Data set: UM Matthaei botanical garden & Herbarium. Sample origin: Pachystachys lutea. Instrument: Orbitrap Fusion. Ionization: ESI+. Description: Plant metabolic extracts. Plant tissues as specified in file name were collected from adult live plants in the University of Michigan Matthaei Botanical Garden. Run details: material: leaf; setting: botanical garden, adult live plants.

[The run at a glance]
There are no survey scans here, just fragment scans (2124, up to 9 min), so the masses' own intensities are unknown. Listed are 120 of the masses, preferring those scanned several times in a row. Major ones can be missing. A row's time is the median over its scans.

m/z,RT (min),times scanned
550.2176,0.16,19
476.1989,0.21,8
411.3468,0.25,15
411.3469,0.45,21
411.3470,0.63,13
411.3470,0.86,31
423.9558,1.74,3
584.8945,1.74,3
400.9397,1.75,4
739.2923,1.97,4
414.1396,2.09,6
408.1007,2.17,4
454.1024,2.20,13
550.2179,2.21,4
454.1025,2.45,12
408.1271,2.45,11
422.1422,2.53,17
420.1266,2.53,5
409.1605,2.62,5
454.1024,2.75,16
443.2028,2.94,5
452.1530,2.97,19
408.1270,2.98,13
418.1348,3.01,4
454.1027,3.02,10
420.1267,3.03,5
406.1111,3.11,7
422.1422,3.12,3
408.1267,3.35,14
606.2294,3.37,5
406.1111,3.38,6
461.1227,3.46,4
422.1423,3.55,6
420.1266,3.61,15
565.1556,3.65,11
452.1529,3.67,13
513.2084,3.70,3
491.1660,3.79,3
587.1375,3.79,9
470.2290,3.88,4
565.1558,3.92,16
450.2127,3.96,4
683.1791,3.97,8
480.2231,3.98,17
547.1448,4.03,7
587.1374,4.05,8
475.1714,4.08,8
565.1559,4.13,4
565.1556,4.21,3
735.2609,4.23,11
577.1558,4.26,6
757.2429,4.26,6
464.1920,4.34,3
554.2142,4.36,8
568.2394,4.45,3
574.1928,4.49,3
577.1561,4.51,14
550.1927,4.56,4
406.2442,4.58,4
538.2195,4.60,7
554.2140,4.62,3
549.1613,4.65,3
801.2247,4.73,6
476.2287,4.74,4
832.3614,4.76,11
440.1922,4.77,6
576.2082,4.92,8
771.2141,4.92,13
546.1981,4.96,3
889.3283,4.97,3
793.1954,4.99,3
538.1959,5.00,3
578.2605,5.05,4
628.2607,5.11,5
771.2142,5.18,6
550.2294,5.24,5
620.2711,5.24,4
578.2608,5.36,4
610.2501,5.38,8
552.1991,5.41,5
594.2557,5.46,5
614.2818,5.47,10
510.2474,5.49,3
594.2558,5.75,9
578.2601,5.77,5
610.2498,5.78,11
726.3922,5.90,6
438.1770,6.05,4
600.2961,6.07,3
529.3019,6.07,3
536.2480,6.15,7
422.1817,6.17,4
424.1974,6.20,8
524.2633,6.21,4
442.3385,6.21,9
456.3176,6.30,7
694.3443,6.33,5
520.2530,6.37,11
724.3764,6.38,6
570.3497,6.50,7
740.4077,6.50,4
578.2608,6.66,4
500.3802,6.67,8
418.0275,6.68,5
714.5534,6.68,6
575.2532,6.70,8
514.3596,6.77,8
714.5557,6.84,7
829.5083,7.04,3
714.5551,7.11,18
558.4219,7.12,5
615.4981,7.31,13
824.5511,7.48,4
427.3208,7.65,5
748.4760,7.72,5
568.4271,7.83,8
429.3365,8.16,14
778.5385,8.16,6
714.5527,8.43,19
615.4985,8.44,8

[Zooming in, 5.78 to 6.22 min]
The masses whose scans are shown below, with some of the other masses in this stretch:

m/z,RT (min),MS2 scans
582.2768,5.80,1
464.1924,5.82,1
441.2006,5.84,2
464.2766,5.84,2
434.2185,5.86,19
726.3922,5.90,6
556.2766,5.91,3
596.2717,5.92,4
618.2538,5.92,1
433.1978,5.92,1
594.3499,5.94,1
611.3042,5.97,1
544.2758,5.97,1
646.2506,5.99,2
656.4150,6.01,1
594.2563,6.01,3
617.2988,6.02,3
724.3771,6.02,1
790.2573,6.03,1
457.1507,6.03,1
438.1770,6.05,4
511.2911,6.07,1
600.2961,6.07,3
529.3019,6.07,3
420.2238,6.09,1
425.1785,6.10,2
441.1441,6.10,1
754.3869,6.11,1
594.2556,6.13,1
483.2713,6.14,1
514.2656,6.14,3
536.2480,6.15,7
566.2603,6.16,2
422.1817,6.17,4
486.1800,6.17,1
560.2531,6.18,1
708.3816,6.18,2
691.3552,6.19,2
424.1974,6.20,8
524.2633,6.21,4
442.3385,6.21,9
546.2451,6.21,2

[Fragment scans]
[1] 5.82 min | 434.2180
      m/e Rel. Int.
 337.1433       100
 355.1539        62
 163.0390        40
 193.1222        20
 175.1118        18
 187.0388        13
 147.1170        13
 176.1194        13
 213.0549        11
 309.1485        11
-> The ion is C23H32NO7+. Confidence 0.93.
Fragment ions:
  147.1170: C11H15+
  163.0390: C9H7O3+
  175.1118: C12H15O+
  176.1194: C12H16O+•
  187.0388: C11H7O3+
  193.1222: C12H17O2+
  213.0549: C13H9O3+
  309.1485: C20H21O3+
  337.1433: C21H21O4+
  355.1539: C21H23O5+

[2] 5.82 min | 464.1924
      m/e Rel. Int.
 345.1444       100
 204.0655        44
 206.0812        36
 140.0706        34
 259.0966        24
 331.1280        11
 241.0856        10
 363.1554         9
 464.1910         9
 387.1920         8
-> By mass alone: 140.0706 C7H10NO2+.

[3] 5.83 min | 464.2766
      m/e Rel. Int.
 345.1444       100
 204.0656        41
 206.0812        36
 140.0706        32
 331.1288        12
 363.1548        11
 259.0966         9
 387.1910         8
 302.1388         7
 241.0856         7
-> Ion formula probably C27H39NNaO4+. This ion alone may not settle the call.

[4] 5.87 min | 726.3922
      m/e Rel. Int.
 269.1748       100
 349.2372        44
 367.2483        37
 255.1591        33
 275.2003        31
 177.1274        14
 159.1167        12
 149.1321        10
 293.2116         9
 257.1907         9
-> Ion formula probably C33H60NO16+. This scan alone may not settle the call. Confidence 0.73.
Fragment ions:
  149.1321: C11H17+
  159.1167: C12H15+
  177.1274: C12H17O+
  255.1591: C14H23O4+
  257.1907: C18H25O+
  269.1748: C15H25O4+
  275.2003: C18H27O2+
  293.2116: C18H29O3+
  349.2372: C21H33O4+
  367.2483: C21H35O5+

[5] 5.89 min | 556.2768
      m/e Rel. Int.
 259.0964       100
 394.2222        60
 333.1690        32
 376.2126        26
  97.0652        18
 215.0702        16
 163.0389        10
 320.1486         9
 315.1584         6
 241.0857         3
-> Tentative formulas, best first: C27H42NO11+, score 0.39. Mass differences fit C6H12O6 to 376.2126. By mass alone: 97.0652 C6H9O+.

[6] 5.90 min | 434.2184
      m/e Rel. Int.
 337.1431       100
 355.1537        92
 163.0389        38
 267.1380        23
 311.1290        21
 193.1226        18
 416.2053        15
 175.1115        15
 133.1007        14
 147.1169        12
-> The ion is C23H32NO7+. Confidence 0.93.
Fragment ions:
  133.1007: C10H13+
  147.1169: C11H15+
  163.0389: C9H7O3+
  175.1115: C12H15O+
  193.1226: C12H17O2+
  267.1380: C18H19O2+ loss of C5H13NO5
  337.1431: C21H21O4+
  355.1537: C21H23O5+

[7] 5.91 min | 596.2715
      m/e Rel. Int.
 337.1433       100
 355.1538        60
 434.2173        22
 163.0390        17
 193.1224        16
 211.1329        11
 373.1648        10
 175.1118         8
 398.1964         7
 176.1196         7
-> C29H42NO12+; most likely C29H41NO12 as [M+H]+. No structure assigned. Confidence 0.76.
Fragment ions:
  163.0390: C9H7O3+
  175.1118: C12H15O+
  193.1224: C12H17O2+
  211.1329: C12H19O3+
  355.1538: C21H23O5+
  373.1648: C21H25O6+
  398.1964: C23H28NO5+ loss of C6H14O7
  434.2173: C23H32NO7+ loss of C6H10O5

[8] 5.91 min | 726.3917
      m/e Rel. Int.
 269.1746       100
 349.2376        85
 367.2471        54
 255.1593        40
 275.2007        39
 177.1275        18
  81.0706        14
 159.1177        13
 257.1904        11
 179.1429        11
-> C33H60NO16+; most likely C33H56O16 as [M+NH4]+. No structure assigned. This scan alone may not settle the call. Confidence 0.72.
Fragment ions:
  81.0706: C6H9+
  159.1177: C12H15+
  177.1275: C12H17O+
  179.1429: C12H19O+
  255.1593: C14H23O4+
  257.1904: C18H25O+
  269.1746: C15H25O4+
  275.2007: C18H27O2+
  349.2376: C21H33O4+
  367.2471: C21H35O5+

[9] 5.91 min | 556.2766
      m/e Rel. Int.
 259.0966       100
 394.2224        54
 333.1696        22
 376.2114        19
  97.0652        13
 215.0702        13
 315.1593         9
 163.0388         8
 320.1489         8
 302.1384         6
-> Tentative formulas, best first: C27H42NO11+, score 0.64. If right, neutral C27H38O11, [M+NH4]+. Assuming C27H42NO11+: assigned product ions: 394.2224 C21H32NO6+, 376.2114 C21H30NO5+, 333.1696 C19H25O5+, 320.1489 C17H22NO5+, 315.1593 C19H23O4+, 302.1384 C17H20NO4+, 259.0966 C15H15O4+, 215.0702 C13H11O3+, 163.0388 C9H7O3+, 97.0652 C6H9O+. Mass differences fit C6H10O5 to 394.2224.

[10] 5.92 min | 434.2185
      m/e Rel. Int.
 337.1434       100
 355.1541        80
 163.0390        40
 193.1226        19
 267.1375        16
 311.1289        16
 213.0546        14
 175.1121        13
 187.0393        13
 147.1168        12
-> The ion is C23H32NO7+. Confidence 0.93.
Fragment ions:
  147.1168: C11H15+
  163.0390: C9H7O3+
  175.1121: C12H15O+
  187.0393: C11H7O3+
  193.1226: C12H17O2+
  213.0546: C13H9O3+
  267.1375: C18H19O2+ loss of C5H13NO5
  337.1434: C21H21O4+
  355.1541: C21H23O5+

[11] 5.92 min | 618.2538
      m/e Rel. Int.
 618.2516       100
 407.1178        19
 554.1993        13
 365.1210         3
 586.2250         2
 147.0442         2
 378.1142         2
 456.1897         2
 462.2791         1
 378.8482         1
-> C29H41NNaO12+; most likely C29H41NO12 as [M+Na]+. No structure assigned. This ion alone may not settle the call. Confidence 0.70.
Fragment ions:
  147.0442: C9H7O2+
  365.1210: C16H22NaO8+
  586.2250: C28H37NNaO11+ loss of CH4O
  618.2516: C29H41NNaO12+ precursor

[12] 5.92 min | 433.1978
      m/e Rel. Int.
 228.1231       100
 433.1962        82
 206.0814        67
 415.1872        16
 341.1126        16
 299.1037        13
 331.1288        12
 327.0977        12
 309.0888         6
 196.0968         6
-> The ion is C22H29N2O7+. Confidence 0.92.
Fragment ions:
  196.0968: C10H14NO3+
  206.0814: C11H12NO3+
  228.1231: C11H18NO4+
  299.1037: C16H15N2O4+ loss of C6H14O3
  331.1288: C17H19N2O5+ loss of C5H10O2
  415.1872: C22H27N2O6+ loss of H2O
  433.1962: C22H29N2O7+ precursor

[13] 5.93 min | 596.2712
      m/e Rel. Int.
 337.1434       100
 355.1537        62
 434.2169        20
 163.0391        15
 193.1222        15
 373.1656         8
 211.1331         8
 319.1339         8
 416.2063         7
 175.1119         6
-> C29H42NO12+; most likely C29H41NO12 as [M+H]+. No structure assigned. Confidence 0.76.
Fragment ions:
  163.0391: C9H7O3+
  175.1119: C12H15O+
  193.1222: C12H17O2+
  211.1331: C12H19O3+
  319.1339: C21H19O3+
  355.1537: C21H23O5+
  373.1656: C21H25O6+
  416.2063: C23H30NO6+ loss of C6H12O6
  434.2169: C23H32NO7+ loss of C6H10O5

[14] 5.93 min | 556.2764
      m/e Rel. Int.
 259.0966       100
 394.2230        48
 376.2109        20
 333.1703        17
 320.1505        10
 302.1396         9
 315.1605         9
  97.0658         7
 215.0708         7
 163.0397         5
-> Mass differences fit C6H10O5 to 394.2230.

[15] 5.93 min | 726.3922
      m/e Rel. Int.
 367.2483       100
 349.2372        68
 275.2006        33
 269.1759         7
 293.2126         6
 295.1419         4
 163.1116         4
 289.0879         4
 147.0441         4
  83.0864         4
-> Ion formula probably C33H60NO16+. Confidence 0.68.
Fragment ions:
  163.1116: C11H15O+
  269.1759: C15H25O4+
  275.2006: C18H27O2+
  293.2126: C18H29O3+
  349.2372: C21H33O4+
  367.2483: C21H35O5+

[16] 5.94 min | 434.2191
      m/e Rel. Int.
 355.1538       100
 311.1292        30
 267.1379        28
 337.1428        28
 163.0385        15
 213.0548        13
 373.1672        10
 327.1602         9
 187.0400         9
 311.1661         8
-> Ion formula probably C23H32NO7+. Confidence 0.79.
Fragment ions:
  163.0385: C9H7O3+
  187.0400: C11H7O3+
  213.0548: C13H9O3+
  267.1379: C18H19O2+ loss of C5H13NO5
  327.1602: C20H23O4+ loss of C3H9NO3
  337.1428: C21H21O4+
  355.1538: C21H23O5+

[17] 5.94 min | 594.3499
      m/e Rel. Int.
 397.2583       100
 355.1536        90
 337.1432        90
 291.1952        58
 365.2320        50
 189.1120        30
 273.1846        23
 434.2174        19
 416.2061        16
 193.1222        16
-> Not annotated.

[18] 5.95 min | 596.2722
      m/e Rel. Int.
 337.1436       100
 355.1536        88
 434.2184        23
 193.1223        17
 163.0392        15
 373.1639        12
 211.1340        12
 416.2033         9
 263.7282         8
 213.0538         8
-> C29H42NO12+; most likely C29H41NO12 as [M+H]+. No structure assigned. Confidence 0.74.
Fragment ions:
  163.0392: C9H7O3+
  193.1223: C12H17O2+
  211.1340: C12H19O3+
  355.1536: C21H23O5+
  373.1639: C21H25O6+
  434.2184: C23H32NO7+ loss of C6H10O5

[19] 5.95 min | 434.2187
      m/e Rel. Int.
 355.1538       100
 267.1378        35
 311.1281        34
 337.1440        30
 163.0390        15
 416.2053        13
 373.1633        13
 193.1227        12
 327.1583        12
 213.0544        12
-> Ion formula probably C23H32NO7+. Confidence 0.79.
Fragment ions:
  163.0390: C9H7O3+
  193.1227: C12H17O2+
  213.0544: C13H9O3+
  267.1378: C18H19O2+ loss of C5H13NO5
  327.1583: C20H23O4+ loss of C3H9NO3
  337.1440: C21H21O4+
  355.1538: C21H23O5+

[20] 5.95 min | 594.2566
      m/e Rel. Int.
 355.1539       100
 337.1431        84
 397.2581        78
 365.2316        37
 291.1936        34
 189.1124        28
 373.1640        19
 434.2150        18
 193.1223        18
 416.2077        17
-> Ion formula probably C29H40NO12+. This scan alone may not settle the call. Confidence 0.87.
Fragment ions:
  189.1124: C9H17O4+
  193.1223: C12H17O2+
  337.1431: C21H21O4+
  355.1539: C21H23O5+
  365.2316: C21H33O5+
  373.1640: C21H25O6+
  416.2077: C23H30NO6+ loss of C6H10O6
  434.2150: C20H34O10+•

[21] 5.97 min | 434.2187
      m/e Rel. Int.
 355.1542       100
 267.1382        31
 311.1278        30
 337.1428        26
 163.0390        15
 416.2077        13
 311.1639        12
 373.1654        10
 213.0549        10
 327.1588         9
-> Ion formula probably C23H32NO7+. Confidence 0.79.
Fragment ions:
  163.0390: C9H7O3+
  213.0549: C13H9O3+
  267.1382: C18H19O2+ loss of C5H13NO5
  311.1639: C20H23O3+ loss of C3H9NO4
  327.1588: C20H23O4+ loss of C3H9NO3
  337.1428: C21H21O4+
  355.1542: C21H23O5+
  373.1654: C21H25O6+ loss of C2H7NO
  416.2077: C23H30NO6+ loss of H2O

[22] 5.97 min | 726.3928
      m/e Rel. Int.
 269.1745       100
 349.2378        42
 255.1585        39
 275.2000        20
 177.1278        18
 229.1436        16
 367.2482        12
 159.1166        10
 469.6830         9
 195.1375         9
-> Ion formula probably C33H60NO16+. This scan alone may not settle the call. Confidence 0.69.
Fragment ions:
  159.1166: C12H15+
  177.1278: C12H17O+
  195.1375: C12H19O2+
  229.1436: C12H21O4+
  255.1585: C14H23O4+
  269.1745: C15H25O4+
  275.2000: C18H27O2+
  349.2378: C21H33O4+
  367.2482: C21H35O5+

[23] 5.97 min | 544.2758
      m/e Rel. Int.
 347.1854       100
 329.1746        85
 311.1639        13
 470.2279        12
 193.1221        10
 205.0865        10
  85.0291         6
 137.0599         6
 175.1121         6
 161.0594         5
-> C26H42NO11+; most likely C26H38O11 as [M+NH4]+. No structure assigned. Confidence 0.83.
Fragment ions:
  85.0291: C4H5O2+
  137.0599: C8H9O2+
  161.0594: C10H9O2+
  175.1121: C12H15O+
  193.1221: C12H17O2+
  205.0865: C12H13O3+
  347.1854: C20H27O5+ loss of C6H15NO6

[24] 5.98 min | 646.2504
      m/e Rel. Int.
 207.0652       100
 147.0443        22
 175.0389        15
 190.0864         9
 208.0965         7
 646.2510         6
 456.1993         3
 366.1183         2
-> The ion is C32H40NO13+. Confidence 0.90.
Fragment ions:
  147.0443: C9H7O2+
  175.0389: C10H7O3+
  190.0864: C11H12NO2+
  207.0652: C11H11O4+
  208.0965: C11H14NO3+
  646.2510: C32H40NO13+ precursor

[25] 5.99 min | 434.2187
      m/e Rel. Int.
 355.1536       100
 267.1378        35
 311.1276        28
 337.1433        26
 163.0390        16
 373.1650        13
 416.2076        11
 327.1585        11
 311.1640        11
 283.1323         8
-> Ion formula probably C23H32NO7+. Confidence 0.79.
Fragment ions:
  163.0390: C9H7O3+
  267.1378: C18H19O2+ loss of C5H13NO5
  283.1323: C18H19O3+ loss of C5H13NO4
  311.1640: C20H23O3+ loss of C3H9NO4
  327.1585: C20H23O4+ loss of C3H9NO3
  337.1433: C21H21O4+
  355.1536: C21H23O5+
  373.1650: C21H25O6+ loss of C2H7NO
  416.2076: C23H30NO6+ loss of H2O

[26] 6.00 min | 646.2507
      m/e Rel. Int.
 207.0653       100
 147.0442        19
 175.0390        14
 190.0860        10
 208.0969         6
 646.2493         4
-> The ion is C32H40NO13+. Confidence 0.90.
Fragment ions:
  147.0442: C9H7O2+
  175.0390: C10H7O3+
  190.0860: C11H12NO2+
  207.0653: C11H11O4+
  208.0969: C11H14NO3+
  646.2493: C32H40NO13+ precursor

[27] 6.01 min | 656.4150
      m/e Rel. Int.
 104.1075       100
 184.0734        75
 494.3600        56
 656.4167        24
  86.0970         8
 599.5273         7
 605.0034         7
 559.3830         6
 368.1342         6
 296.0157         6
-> By mass alone: 104.1075 C5H14NO+, 86.0970 C5H12N+. Often a marker: 104.1075 (choline); isomers are possible.

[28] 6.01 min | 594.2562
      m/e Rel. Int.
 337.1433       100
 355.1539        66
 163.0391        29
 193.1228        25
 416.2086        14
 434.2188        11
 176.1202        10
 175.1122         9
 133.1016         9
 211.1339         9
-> The ion is C29H40NO12+. Confidence 0.91.
Fragment ions:
  133.1016: C10H13+
  163.0391: C9H7O3+
  175.1122: C12H15O+
  193.1228: C12H17O2+
  211.1339: C12H19O3+
  337.1433: C21H21O4+
  355.1539: C21H23O5+
  416.2086: C23H30NO6+ loss of C6H10O6
  434.2188: C23H32NO7+ loss of C6H8O5

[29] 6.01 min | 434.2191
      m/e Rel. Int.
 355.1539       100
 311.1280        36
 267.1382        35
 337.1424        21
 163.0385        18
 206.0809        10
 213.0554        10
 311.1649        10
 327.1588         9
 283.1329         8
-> Ion formula probably C23H32NO7+. Confidence 0.79.
Fragment ions:
  163.0385: C9H7O3+
  206.0809: C11H12NO3+
  213.0554: C13H9O3+
  267.1382: C18H19O2+ loss of C5H13NO5
  283.1329: C18H19O3+ loss of C5H13NO4
  311.1649: C20H23O3+ loss of C3H9NO4
  327.1588: C20H23O4+ loss of C3H9NO3
  355.1539: C21H23O5+

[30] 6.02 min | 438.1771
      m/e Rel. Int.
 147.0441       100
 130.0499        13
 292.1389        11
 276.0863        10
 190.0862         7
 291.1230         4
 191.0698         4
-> The ion is C21H28NO9+. Confidence 0.91.
Fragment ions:
  130.0499: C5H8NO3+
  147.0441: C9H7O2+
  190.0862: C11H12NO2+
  276.0863: C14H14NO5+ loss of C7H14O4
  291.1230: C16H19O5+ loss of C5H9NO4
  292.1389: C12H22NO7+ loss of C9H6O2

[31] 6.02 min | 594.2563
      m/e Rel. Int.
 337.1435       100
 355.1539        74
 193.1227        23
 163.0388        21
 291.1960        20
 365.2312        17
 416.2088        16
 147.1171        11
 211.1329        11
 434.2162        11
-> The ion is C29H40NO12+. Confidence 0.91.
Fragment ions:
  147.1171: C11H15+
  163.0388: C9H7O3+
  193.1227: C12H17O2+
  211.1329: C12H19O3+
  291.1960: C18H27O3+
  337.1435: C21H21O4+
  355.1539: C21H23O5+
  365.2312: C21H33O5+
  416.2088: C23H30NO6+ loss of C6H10O6
  434.2162: C23H32NO7+ loss of C6H8O5

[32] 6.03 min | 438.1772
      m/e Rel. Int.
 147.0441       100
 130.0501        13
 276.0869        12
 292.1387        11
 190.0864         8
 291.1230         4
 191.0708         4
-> The ion is C21H28NO9+. Confidence 0.91.
Fragment ions:
  130.0501: C5H8NO3+
  147.0441: C9H7O2+
  190.0864: C11H12NO2+
  276.0869: C14H14NO5+ loss of C7H14O4
  291.1230: C16H19O5+ loss of C5H9NO4
  292.1387: C12H22NO7+ loss of C9H6O2

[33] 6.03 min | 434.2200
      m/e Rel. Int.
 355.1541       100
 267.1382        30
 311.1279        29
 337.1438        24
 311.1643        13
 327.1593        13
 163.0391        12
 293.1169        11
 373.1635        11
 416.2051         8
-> Ion formula probably C23H32NO7+. Confidence 0.79.
Fragment ions:
  163.0391: C9H7O3+
  267.1382: C18H19O2+ loss of C5H13NO5
  311.1643: C20H23O3+ loss of C3H9NO4
  327.1593: C20H23O4+ loss of C3H9NO3
  337.1438: C21H21O4+
  355.1541: C21H23O5+
  373.1635: C21H25O6+ loss of C2H7NO

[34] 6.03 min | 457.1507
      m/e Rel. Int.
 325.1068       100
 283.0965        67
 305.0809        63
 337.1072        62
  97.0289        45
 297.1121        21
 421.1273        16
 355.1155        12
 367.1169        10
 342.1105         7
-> Tentative formulas, best first: C24H25O9+, score 0.64; C25H21N4O5+, score 0.29. Assuming C24H25O9+: peaks explained: 421.1273 C24H21O7+, 367.1169 C21H19O6+, 337.1072 C20H17O5+, 325.1068 C19H17O5+, 305.0809 C19H13O4+, 297.1121 C18H17O4+, 283.0965 C17H15O4+, 97.0289 C5H5O2+.

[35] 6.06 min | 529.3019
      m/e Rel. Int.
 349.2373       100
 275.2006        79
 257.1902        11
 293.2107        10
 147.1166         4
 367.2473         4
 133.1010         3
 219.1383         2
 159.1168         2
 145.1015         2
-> C27H45O10+; most likely C27H44O10 as [M+H]+. No structure assigned. Confidence 0.97. Likely class: Fatty Acyls.
Fragment ions:
  257.1902: C18H25O+
  275.2006: C18H27O2+
  293.2107: C18H29O3+
  349.2373: C21H33O4+ loss of C6H12O6
Structure candidates for C27H44O10 [M+H]+, most likely first:
  CCC=CCC1C(=O)C=CC1CCCCCCCC(=O)OCC(O)COC1OC(CO)C(O)C(O)C1O, p=0.13
  other, p=0.87

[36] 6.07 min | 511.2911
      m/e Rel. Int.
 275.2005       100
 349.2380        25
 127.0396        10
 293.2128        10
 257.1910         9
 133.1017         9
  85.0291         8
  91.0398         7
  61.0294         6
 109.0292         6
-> The ion is C27H43O9+. Confidence 0.96.
Fragment ions:
  61.0294: C2H5O2+
  85.0291: C4H5O2+
  91.0398: C3H7O3+
  109.0292: C6H5O2+
  127.0396: C6H7O3+
  133.1017: C10H13+
  257.1910: C18H25O+
  275.2005: C18H27O2+
  349.2380: C21H33O4+ loss of C6H10O5
Structure candidates for C27H44O10 [M+H-H2O]+, most likely first:
  CCC=CCC1C(=O)C=CC1CCCCCCCC(=O)OCC(O)COC1OC(CO)C(O)C(O)C1O, p=0.26
  other, p=0.74

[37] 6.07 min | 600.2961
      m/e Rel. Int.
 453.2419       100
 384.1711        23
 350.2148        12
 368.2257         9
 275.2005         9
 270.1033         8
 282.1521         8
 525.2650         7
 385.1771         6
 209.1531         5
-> Ion formula probably C28H46N3O9S+. This ion alone may not settle the call. Confidence 0.81.
Fragment ions:
  209.1531: C13H21O2+
  270.1033: C18H12N3+
  275.2005: C18H27O2+
  282.1521: C15H24NO2S+
  350.2148: C20H32NO2S+
  368.2257: C20H34NO3S+
  384.1711: C18H28N2O5S+•
  453.2419: C23H37N2O5S+ loss of C5H9NO4
  525.2650: C26H41N2O7S+ loss of C2H5NO2

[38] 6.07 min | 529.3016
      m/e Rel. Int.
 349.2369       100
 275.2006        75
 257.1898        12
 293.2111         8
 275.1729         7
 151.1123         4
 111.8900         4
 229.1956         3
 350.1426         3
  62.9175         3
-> C27H45O10+; most likely C27H44O10 as [M+H]+. No structure assigned. Confidence 0.93. Likely class: Fatty Acyls.
Fragment ions:
  257.1898: C18H25O+
  275.2006: C18H27O2+
  293.2111: C18H29O3+
  349.2369: C21H33O4+ loss of C6H12O6
Structure candidates for C27H44O10 [M+H]+, most likely first:
  CCC=CCC1C(=O)C=CC1CCCCCCCC(=O)OCC(O)COC1OC(CO)C(O)C(O)C1O, p=0.12
  other, p=0.88

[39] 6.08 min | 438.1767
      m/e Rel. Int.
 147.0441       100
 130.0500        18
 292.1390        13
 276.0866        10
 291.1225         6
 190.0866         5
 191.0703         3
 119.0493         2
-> The ion is C21H28NO9+. Confidence 0.91.
Fragment ions:
  130.0500: C5H8NO3+
  147.0441: C9H7O2+
  190.0866: C11H12NO2+
  276.0866: C14H14NO5+ loss of C7H14O4
  291.1225: C16H19O5+ loss of C5H9NO4
  292.1390: C12H22NO7+ loss of C9H6O2

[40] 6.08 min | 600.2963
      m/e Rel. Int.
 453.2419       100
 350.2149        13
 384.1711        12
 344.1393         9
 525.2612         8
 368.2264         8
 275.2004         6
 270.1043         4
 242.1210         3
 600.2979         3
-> Ion formula probably C28H46N3O9S+. This ion alone may not settle the call. Confidence 0.63.
Fragment ions:
  275.2004: C18H27O2+
  350.2149: C20H32NO2S+
  368.2264: C20H34NO3S+
  384.1711: C18H28N2O5S+•
  453.2419: C23H37N2O5S+ loss of C5H9NO4
  600.2979: C28H46N3O9S+ precursor

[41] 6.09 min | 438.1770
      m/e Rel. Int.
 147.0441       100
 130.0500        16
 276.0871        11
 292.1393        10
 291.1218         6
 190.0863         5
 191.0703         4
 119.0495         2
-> The ion is C21H28NO9+. Confidence 0.91.
Fragment ions:
  130.0500: C5H8NO3+
  147.0441: C9H7O2+
  190.0863: C11H12NO2+
  191.0703: C11H11O3+
  276.0871: C14H14NO5+ loss of C7H14O4
  292.1393: C12H22NO7+ loss of C9H6O2

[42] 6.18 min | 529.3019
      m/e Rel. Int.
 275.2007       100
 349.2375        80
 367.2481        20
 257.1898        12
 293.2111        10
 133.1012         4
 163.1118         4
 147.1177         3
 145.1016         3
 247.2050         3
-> C27H45O10+; most likely C27H44O10 as [M+H]+. No structure assigned. Confidence 0.96. Likely class: Fatty Acyls.
Fragment ions:
  133.1012: C10H13+
  257.1898: C18H25O+
  275.2007: C18H27O2+
  293.2111: C18H29O3+
  349.2375: C21H33O4+ loss of C6H12O6
  367.2481: C21H35O5+ loss of C6H10O5
Structure candidates for C27H44O10 [M+H]+, most likely first:
  CCC=CCC1C(=O)C=CC1CCCCCCCC(=O)OCC(O)COC1OC(CO)C(O)C(O)C1O, p=0.13
  other, p=0.87

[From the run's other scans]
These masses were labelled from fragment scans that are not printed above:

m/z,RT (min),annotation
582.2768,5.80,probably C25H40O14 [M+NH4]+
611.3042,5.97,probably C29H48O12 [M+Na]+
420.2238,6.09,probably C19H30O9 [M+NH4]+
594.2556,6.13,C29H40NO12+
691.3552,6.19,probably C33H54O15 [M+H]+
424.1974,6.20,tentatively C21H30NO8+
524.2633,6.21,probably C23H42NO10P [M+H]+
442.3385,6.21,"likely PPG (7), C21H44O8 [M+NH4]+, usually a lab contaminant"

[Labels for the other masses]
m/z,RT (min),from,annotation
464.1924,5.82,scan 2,unlabelled
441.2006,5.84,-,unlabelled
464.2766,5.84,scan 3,tentatively C27H39NNaO4+
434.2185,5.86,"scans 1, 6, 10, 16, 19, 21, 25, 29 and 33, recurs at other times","C23H32NO7+ (perhaps background, or a peak's tail)"
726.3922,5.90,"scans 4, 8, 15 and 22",probably C33H56O16 [M+NH4]+
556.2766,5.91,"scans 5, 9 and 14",unlabelled
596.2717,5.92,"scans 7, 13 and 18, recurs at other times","probably C29H41NO12 [M+H]+ (perhaps background, or a peak's tail)"
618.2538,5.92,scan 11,probably C29H41NO12 [M+Na]+
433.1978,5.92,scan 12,C22H29N2O7+
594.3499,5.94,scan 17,unlabelled
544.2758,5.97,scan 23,probably C26H38O11 [M+NH4]+
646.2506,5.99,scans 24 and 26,C32H40NO13+
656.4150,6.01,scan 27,unlabelled
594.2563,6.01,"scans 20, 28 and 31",tentatively C29H40NO12+
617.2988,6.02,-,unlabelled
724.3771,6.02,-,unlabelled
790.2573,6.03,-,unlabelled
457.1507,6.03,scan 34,unlabelled
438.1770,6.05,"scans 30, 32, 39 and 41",C21H28NO9+
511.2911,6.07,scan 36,C27H43O9+
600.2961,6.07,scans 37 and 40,tentatively C28H46N3O9S+
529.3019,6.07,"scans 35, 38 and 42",probably C27H44O10 [M+H]+
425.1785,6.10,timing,probably [M+Na]+ of the molecule that gives 420.2238 (C19H30O9)
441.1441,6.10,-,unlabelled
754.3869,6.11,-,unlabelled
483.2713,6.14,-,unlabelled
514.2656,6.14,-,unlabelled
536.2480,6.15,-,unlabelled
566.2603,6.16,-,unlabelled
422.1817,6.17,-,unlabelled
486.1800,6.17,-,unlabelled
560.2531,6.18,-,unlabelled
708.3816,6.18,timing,probably [M+NH4]+ of the molecule that gives 691.3552 (C33H54O15)
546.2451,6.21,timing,probably [M+Na]+ of the molecule that gives 524.2633 (C23H42NO10P)

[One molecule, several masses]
- At 6.09 min, 2 masses probably come from one molecule, C19H30O9: 420.2238 [M+NH4]+ and 425.1785 [M+Na]+.
- At 6.19 min, 2 masses probably come from one molecule, C33H54O15: 691.3552 [M+H]+ and 708.3816 [M+NH4]+.
- At 6.21 min, 2 masses probably come from one molecule, C23H42NO10P: 524.2633 [M+H]+ and 546.2451 [M+Na]+.